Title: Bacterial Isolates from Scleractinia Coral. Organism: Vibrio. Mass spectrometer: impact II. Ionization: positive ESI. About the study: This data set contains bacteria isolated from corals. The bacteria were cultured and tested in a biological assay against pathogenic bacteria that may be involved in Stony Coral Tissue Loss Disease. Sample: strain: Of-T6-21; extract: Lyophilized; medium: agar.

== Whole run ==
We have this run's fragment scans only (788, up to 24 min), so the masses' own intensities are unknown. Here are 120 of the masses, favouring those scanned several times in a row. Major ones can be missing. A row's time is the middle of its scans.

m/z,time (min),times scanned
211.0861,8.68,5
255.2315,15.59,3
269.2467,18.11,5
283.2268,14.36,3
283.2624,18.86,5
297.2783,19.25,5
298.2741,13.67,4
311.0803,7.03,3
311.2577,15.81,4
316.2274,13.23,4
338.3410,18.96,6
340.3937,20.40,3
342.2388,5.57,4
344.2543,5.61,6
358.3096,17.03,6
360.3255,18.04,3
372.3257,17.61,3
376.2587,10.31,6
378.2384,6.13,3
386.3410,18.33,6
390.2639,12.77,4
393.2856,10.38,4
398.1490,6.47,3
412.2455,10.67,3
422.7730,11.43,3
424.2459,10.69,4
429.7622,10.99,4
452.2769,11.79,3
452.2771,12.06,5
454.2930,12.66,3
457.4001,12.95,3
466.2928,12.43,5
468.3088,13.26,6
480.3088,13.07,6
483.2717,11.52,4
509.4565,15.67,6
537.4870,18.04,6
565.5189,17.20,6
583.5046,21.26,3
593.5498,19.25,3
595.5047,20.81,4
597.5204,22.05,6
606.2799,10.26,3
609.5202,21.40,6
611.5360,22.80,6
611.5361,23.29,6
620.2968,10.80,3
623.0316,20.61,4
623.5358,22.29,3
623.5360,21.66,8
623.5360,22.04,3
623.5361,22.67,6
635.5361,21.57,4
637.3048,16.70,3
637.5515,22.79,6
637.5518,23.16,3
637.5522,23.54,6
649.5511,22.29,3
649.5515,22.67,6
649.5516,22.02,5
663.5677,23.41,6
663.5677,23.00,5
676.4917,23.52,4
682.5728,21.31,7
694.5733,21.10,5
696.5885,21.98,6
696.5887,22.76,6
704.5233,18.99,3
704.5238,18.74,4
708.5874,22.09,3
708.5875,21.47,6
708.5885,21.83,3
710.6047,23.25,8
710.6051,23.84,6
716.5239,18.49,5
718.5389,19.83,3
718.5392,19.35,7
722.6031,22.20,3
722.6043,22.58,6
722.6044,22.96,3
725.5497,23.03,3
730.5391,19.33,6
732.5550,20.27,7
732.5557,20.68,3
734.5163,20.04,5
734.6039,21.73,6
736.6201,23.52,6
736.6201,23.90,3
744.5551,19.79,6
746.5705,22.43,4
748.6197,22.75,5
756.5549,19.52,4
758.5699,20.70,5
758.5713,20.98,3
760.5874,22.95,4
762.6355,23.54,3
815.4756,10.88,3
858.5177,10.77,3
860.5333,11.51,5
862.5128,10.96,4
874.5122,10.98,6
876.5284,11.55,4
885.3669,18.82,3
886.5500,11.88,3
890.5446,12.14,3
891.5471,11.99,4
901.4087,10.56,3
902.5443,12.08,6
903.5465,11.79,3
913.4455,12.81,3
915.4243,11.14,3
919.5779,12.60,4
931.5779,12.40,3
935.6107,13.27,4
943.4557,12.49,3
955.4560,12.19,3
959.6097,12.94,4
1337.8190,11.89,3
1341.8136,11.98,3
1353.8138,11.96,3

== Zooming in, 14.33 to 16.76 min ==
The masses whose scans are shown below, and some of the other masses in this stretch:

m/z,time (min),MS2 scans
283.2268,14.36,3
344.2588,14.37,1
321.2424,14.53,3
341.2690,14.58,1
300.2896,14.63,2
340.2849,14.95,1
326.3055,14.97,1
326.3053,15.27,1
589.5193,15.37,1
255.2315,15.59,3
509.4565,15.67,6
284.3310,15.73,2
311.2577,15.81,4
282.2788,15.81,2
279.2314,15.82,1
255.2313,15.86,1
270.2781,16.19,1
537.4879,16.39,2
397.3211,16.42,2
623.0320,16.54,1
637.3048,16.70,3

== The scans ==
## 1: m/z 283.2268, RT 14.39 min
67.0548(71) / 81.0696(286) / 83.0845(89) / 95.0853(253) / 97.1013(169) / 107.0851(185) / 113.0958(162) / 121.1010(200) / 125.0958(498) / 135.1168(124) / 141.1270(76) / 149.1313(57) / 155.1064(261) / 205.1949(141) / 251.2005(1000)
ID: Ion formula C17H31O3+; adduct and structure open. (p = 1.00).
Assigned peaks: 67.0548 = C5H7+ | 81.0696 = C6H9+ | 83.0845 = C6H11+ | 95.0853 = C7H11+ | 97.1013 = C7H13+ | 107.0851 = C8H11+ | 113.0958 = C7H13O+ | 121.1010 = C9H13+ | 125.0958 = C8H13O+ | 135.1168 = C10H15+ | 141.1270 = C9H17O+ | 149.1313 = C11H17+ | 155.1064 = C9H15O2+ | 205.1949 = C15H25+ loss of C2H6O3 | 251.2005 = C16H27O2+ loss of CH4O

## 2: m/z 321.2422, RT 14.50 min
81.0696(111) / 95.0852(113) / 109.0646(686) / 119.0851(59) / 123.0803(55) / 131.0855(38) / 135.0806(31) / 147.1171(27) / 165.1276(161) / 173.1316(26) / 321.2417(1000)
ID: Ion formula C20H33O3+; adduct and structure open. (p = 1.00).
Assigned peaks: 81.0696 = C6H9+ | 95.0852 = C7H11+ | 109.0646 = C7H9O+ | 119.0851 = C9H11+ | 123.0803 = C8H11O+ | 131.0855 = C10H11+ | 135.0806 = C9H11O+ | 165.1276 = C11H17O+ | 321.2417 = precursor

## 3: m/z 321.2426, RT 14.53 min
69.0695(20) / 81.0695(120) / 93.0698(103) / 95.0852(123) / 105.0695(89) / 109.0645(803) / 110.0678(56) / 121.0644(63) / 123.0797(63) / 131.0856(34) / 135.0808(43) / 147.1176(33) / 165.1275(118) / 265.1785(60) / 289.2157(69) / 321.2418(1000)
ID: Ion formula C20H33O3+; adduct and structure open. (p = 1.00).
Assigned peaks: 81.0695 = C6H9+ | 93.0698 = C7H9+ | 95.0852 = C7H11+ | 105.0695 = C8H9+ | 109.0645 = C7H9O+ | 121.0644 = C8H9O+ | 123.0797 = C8H11O+ | 131.0856 = C10H11+ | 135.0808 = C9H11O+ | 165.1275 = C11H17O+ | 265.1785 = C16H25O3+ loss of C4H8 | 289.2157 = C19H29O2+ loss of CH4O | 321.2418 = precursor

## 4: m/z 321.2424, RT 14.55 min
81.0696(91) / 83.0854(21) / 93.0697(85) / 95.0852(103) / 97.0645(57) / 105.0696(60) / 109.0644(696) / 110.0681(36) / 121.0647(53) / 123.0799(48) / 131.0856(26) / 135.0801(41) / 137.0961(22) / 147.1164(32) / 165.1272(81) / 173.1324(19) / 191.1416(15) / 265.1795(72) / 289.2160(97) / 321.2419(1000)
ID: Likely formula C20H32O3 ([M+H]+, ion C20H33O3+). (p = 0.81).
Assigned peaks: 81.0696 = C6H9+ | 93.0697 = C7H9+ | 95.0852 = C7H11+ | 97.0645 = C6H9O+ | 105.0696 = C8H9+ | 109.0644 = C7H9O+ | 121.0647 = C8H9O+ | 123.0799 = C8H11O+ | 135.0801 = C9H11O+ | 147.1164 = C11H15+ | 165.1272 = C11H17O+ | 265.1795 = C16H25O3+ loss of C4H8 | 289.2160 = C19H29O2+ loss of CH4O | 321.2419 = precursor

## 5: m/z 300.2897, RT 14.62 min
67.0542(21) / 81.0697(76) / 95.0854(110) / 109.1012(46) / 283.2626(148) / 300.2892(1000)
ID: Ion formula C18H38NO2+; adduct and structure open. (p = 1.00).
Assigned peaks: 67.0542 = C5H7+ | 81.0697 = C6H9+ | 95.0854 = C7H11+ | 109.1012 = C8H13+ | 283.2626 = C18H35O2+ loss of NH3 | 300.2892 = precursor

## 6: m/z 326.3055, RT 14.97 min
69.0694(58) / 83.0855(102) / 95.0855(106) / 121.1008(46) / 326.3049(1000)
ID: Ion formula C20H40NO2+; adduct and structure open. (p = 1.00).
Assigned peaks: 69.0694 = C5H9+ | 83.0855 = C6H11+ | 95.0855 = C7H11+ | 121.1008 = C9H13+ | 326.3049 = precursor

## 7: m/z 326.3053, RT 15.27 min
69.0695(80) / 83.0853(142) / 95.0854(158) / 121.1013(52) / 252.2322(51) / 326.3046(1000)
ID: Likely formula C20H39NO2 ([M+H]+, ion C20H40NO2+). (p = 0.76).
Assigned peaks: 69.0695 = C5H9+ | 83.0853 = C6H11+ | 95.0854 = C7H11+ | 121.1013 = C9H13+ | 252.2322 = C16H30NO+ loss of C4H10O | 326.3046 = precursor

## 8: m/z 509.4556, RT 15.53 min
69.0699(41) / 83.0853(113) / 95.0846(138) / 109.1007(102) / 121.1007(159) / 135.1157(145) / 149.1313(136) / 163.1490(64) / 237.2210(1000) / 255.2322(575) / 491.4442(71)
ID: Ion formula C32H61O4+; adduct and structure open. (p = 0.99).
Assigned peaks: 69.0699 = C5H9+ | 83.0853 = C6H11+ | 95.0846 = C7H11+ | 109.1007 = C8H13+ | 121.1007 = C9H13+ | 135.1157 = C10H15+ | 149.1313 = C11H17+ | 237.2210 = C16H29O+ | 491.4442 = C32H59O3+ loss of H2O

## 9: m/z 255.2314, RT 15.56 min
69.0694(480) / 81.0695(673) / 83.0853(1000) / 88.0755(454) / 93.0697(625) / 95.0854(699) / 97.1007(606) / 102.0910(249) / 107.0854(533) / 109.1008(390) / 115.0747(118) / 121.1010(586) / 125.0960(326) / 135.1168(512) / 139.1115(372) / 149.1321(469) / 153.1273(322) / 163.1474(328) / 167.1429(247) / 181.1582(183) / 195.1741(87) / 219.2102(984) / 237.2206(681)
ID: Likely formula C16H30O2 ([M+H]+, ion C16H31O2+). (p = 0.82).
Assigned peaks: 69.0694 = C5H9+ | 81.0695 = C6H9+ | 83.0853 = C6H11+ | 93.0697 = C7H9+ | 95.0854 = C7H11+ | 97.1007 = C7H13+ | 107.0854 = C8H11+ | 109.1008 = C8H13+ | 115.0747 = C6H11O2+ | 121.1010 = C9H13+ | 125.0960 = C8H13O+ | 135.1168 = C10H15+ | 139.1115 = C9H15O+ | 153.1273 = C10H17O+ | 167.1429 = C11H19O+ loss of C5H12O | 181.1582 = C12H21O+ loss of C4H10O | 195.1741 = C13H23O+ loss of C3H8O | 219.2102 = C16H27+ loss of 2 H2O | 237.2206 = C16H29O+ loss of H2O
Ranked candidates for C16H30O2 [M+H]+: 5-hexadecanolide, CCCCCCCCCCCC1CCCC(=O)O1, p=0.08 | 5-Dodecyldihydro-2(3H)-furanone, CCCCCCCCCCCCC1CCC(=O)O1, p=0.04 | 6-isopentyl-9-methyl-5-decenoic acid, CC(C)CCC(=CCCCC(=O)O)CCC(C)C, p=0.03 | other, p=0.85

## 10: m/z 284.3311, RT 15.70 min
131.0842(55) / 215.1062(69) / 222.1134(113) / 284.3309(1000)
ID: Ion formula probably C19H42N+.

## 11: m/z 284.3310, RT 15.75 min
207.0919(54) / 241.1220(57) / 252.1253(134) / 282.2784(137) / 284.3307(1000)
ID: Ion formula probably C19H42N+. This scan alone may not settle the call.

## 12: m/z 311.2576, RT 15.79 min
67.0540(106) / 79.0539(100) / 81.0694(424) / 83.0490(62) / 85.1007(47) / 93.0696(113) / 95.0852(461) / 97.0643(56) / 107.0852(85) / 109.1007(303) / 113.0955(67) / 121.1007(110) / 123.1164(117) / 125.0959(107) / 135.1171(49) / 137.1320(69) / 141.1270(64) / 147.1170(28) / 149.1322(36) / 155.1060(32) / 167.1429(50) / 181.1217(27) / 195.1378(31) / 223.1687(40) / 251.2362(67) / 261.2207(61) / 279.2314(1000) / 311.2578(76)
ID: Likely the lipid FA 18:2;O methyl ester (C19H34O3, [M+H]+). (p = 0.74).
Assigned peaks: 67.0540 = C5H7+ | 79.0539 = C6H7+ | 81.0694 = C6H9+ | 83.0490 = C5H7O+ | 85.1007 = C6H13+ | 93.0696 = C7H9+ | 95.0852 = C7H11+ | 97.0643 = C6H9O+ | 107.0852 = C8H11+ | 109.1007 = C8H13+ | 113.0955 = C7H13O+ | 121.1007 = C9H13+ | 123.1164 = C9H15+ | 125.0959 = C8H13O+ | 135.1171 = C10H15+ | 137.1320 = C10H17+ | 141.1270 = C9H17O+ | 167.1429 = C11H19O+ | 223.1687 = C14H23O2+ loss of C5H12O | 251.2362 = C17H31O+ loss of C2H4O2 | 261.2207 = C18H29O+ | 279.2314 = C18H31O2+ loss of CH4O | 311.2578 = precursor

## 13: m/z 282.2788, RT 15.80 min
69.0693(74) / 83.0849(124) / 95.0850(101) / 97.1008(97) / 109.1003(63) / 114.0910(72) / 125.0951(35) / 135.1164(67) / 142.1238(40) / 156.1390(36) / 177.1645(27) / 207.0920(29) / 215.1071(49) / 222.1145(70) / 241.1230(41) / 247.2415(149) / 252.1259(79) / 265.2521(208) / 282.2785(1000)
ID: Likely the lipid FA 18:1 amide (C18H35NO, [M+H]+). (p = 0.75).
Assigned peaks: 69.0693 = C5H9+ | 83.0849 = C6H11+ | 95.0850 = C7H11+ | 97.1008 = C7H13+ | 109.1003 = C8H13+ | 114.0910 = C6H12NO+ | 125.0951 = C8H13O+ | 135.1164 = C10H15+ | 247.2415 = C18H31+ loss of H2O + NH3 | 265.2521 = C18H33O+ loss of NH3 | 282.2785 = precursor

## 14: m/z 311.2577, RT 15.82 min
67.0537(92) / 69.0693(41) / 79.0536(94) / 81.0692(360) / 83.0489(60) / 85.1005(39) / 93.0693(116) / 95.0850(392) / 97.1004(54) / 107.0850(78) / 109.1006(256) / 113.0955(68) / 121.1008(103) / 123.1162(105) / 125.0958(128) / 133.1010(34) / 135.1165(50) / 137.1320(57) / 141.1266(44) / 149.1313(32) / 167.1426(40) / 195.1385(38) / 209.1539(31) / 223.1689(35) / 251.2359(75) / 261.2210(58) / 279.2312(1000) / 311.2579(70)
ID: Likely the lipid FA 18:2;O methyl ester (C19H34O3, [M+H]+). (p = 0.73).
Assigned peaks: 67.0537 = C5H7+ | 69.0693 = C5H9+ | 79.0536 = C6H7+ | 81.0692 = C6H9+ | 83.0489 = C5H7O+ | 93.0693 = C7H9+ | 95.0850 = C7H11+ | 97.1004 = C7H13+ | 107.0850 = C8H11+ | 109.1006 = C8H13+ | 113.0955 = C7H13O+ | 121.1008 = C9H13+ | 123.1162 = C9H15+ | 125.0958 = C8H13O+ | 135.1165 = C10H15+ | 137.1320 = C10H17+ | 141.1266 = C9H17O+ | 167.1426 = C11H19O+ | 251.2359 = C17H31O+ loss of C2H4O2 | 261.2210 = C18H29O+ | 279.2312 = C18H31O2+ loss of CH4O | 311.2579 = precursor

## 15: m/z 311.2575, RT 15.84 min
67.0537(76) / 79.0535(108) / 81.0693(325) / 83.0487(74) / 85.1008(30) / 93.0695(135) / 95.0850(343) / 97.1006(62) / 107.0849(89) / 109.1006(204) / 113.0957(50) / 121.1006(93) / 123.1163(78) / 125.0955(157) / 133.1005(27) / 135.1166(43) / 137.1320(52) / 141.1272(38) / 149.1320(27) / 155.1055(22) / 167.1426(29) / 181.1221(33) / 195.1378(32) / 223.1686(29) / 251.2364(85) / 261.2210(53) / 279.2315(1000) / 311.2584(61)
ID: Likely the lipid FA 18:2;O methyl ester (C19H34O3, [M+H]+). (p = 0.74).
Assigned peaks: 67.0537 = C5H7+ | 79.0535 = C6H7+ | 81.0693 = C6H9+ | 83.0487 = C5H7O+ | 93.0695 = C7H9+ | 95.0850 = C7H11+ | 97.1006 = C7H13+ | 107.0849 = C8H11+ | 109.1006 = C8H13+ | 113.0957 = C7H13O+ | 121.1006 = C9H13+ | 123.1163 = C9H15+ | 125.0955 = C8H13O+ | 135.1166 = C10H15+ | 137.1320 = C10H17+ | 251.2364 = C17H31O+ loss of C2H4O2 | 261.2210 = C18H29O+ | 279.2315 = C18H31O2+ loss of CH4O | 311.2584 = precursor

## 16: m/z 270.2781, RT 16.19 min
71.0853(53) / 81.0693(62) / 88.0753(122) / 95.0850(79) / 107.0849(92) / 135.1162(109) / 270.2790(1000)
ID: Ion formula probably C17H36NO+. (p = 0.66).
Assigned peaks: 71.0853 = C5H11+ | 81.0693 = C6H9+ | 88.0753 = C4H10NO+ | 95.0850 = C7H11+ | 107.0849 = C8H11+ | 135.1162 = C10H15+ | 270.2790 = precursor
Ranked candidates for C17H35NO [M+H]+: Heptadecanamide, CCCCCCCCCCCCCCCCC(N)=O, p=0.16 | other, p=0.84

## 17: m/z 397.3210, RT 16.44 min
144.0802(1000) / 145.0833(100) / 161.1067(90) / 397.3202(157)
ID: Likely formula C26H40N2O ([M+H]+, ion C26H41N2O+). (p = 0.93).
Assigned peaks: 144.0802 = C10H10N+ | 161.1067 = C10H13N2+ | 397.3202 = precursor

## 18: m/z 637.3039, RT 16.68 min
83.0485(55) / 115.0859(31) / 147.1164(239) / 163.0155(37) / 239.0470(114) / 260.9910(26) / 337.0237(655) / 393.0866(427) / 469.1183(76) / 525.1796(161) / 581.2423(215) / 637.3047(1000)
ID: Tentatively CC(C)(C)c1ccc(OP2(=O)OCC3(CO2)COP(=O)(Oc2ccc(C(C)(C)C)cc2C(C)(C)C)OC3)c(C(C)(C)C)c1 (C33H50O8P2, [M+H]+). (p = 0.64).
Assigned peaks: 83.0485 = C5H7O+ | 147.1164 = C11H15+ | 163.0155 = C5H8O4P+ | 239.0470 = C11H12O4P+ | 393.0866 = C15H23O8P2+ | 525.1796 = C25H35O8P2+ | 581.2423 = C29H43O8P2+ loss of C4H8 | 637.3047 = precursor
Ranked candidates for C33H50O8P2 [M+H]+: CC(C)(C)c1ccc(OP2(=O)OCC3(CO2)COP(=O)(Oc2ccc(C(C)(C)C)cc2C(C)(C)C)OC3)c(C(C)(C)C)c1, p=0.64 | other, p=0.36

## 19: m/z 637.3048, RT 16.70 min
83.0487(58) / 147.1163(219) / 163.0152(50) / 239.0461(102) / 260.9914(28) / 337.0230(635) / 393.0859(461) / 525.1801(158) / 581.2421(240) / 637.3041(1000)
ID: Tentatively CC(C)(C)c1ccc(OP2(=O)OCC3(CO2)COP(=O)(Oc2ccc(C(C)(C)C)cc2C(C)(C)C)OC3)c(C(C)(C)C)c1 (C33H50O8P2, [M+H]+). (p = 0.63).
Assigned peaks: 83.0487 = C5H7O+ | 147.1163 = C11H15+ | 163.0152 = C5H8O4P+ | 239.0461 = C11H12O4P+ | 260.9914 = C5H11O8P2+ | 337.0230 = C11H15O8P2+ | 393.0859 = C15H23O8P2+ | 525.1801 = C25H35O8P2+ | 581.2421 = C29H43O8P2+ loss of C4H8 | 637.3041 = precursor
Ranked candidates for C33H50O8P2 [M+H]+: CC(C)(C)c1ccc(OP2(=O)OCC3(CO2)COP(=O)(Oc2ccc(C(C)(C)C)cc2C(C)(C)C)OC3)c(C(C)(C)C)c1, p=0.63 | other, p=0.37

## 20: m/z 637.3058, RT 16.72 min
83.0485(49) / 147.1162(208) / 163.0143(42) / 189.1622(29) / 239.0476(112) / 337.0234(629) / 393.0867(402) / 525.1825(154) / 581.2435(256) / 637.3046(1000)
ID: Tentatively CC(C)(C)c1ccc(OP2(=O)OCC3(CO2)COP(=O)(Oc2ccc(C(C)(C)C)cc2C(C)(C)C)OC3)c(C(C)(C)C)c1 (C33H50O8P2, [M+H]+). (p = 0.63).
Assigned peaks: 83.0485 = C5H7O+ | 147.1162 = C11H15+ | 163.0143 = C5H8O4P+ | 189.1622 = C14H21+ | 637.3046 = precursor
Ranked candidates for C33H50O8P2 [M+H]+: CC(C)(C)c1ccc(OP2(=O)OCC3(CO2)COP(=O)(Oc2ccc(C(C)(C)C)cc2C(C)(C)C)OC3)c(C(C)(C)C)c1, p=0.63 | other, p=0.37

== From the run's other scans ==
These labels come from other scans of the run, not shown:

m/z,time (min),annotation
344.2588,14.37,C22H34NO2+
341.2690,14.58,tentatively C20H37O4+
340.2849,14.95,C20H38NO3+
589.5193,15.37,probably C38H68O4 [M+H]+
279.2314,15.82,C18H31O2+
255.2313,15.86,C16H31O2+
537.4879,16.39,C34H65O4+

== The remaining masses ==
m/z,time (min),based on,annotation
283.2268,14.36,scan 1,C17H31O3+
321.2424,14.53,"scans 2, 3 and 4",probably C20H32O3 [M+H]+
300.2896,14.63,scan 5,C18H38NO2+
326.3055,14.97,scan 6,C20H40NO2+
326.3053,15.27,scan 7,probably C20H39NO2 [M+H]+
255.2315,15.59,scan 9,probably C16H30O2 [M+H]+
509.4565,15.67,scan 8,C32H61O4+
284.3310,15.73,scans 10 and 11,tentatively C19H42N+
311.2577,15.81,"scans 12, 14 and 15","likely FA 18:2;O methyl ester, C19H34O3 [M+H]+"
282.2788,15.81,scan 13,"likely FA 18:1 amide, C18H35NO [M+H]+, usually a lab contaminant"
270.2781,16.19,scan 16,tentatively C17H36NO+
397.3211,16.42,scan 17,probably C26H40N2O [M+H]+
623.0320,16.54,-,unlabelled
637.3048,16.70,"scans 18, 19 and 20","tentatively CC(C)(C)c1ccc(OP2(=O)OCC3(CO2)COP(=O)(Oc2ccc(C(C)(C)C)cc2C(C)(C)C)OC3)c(C(C)(C)C)c1, C33H50O8P2 [M+H]+, usually a lab contaminant"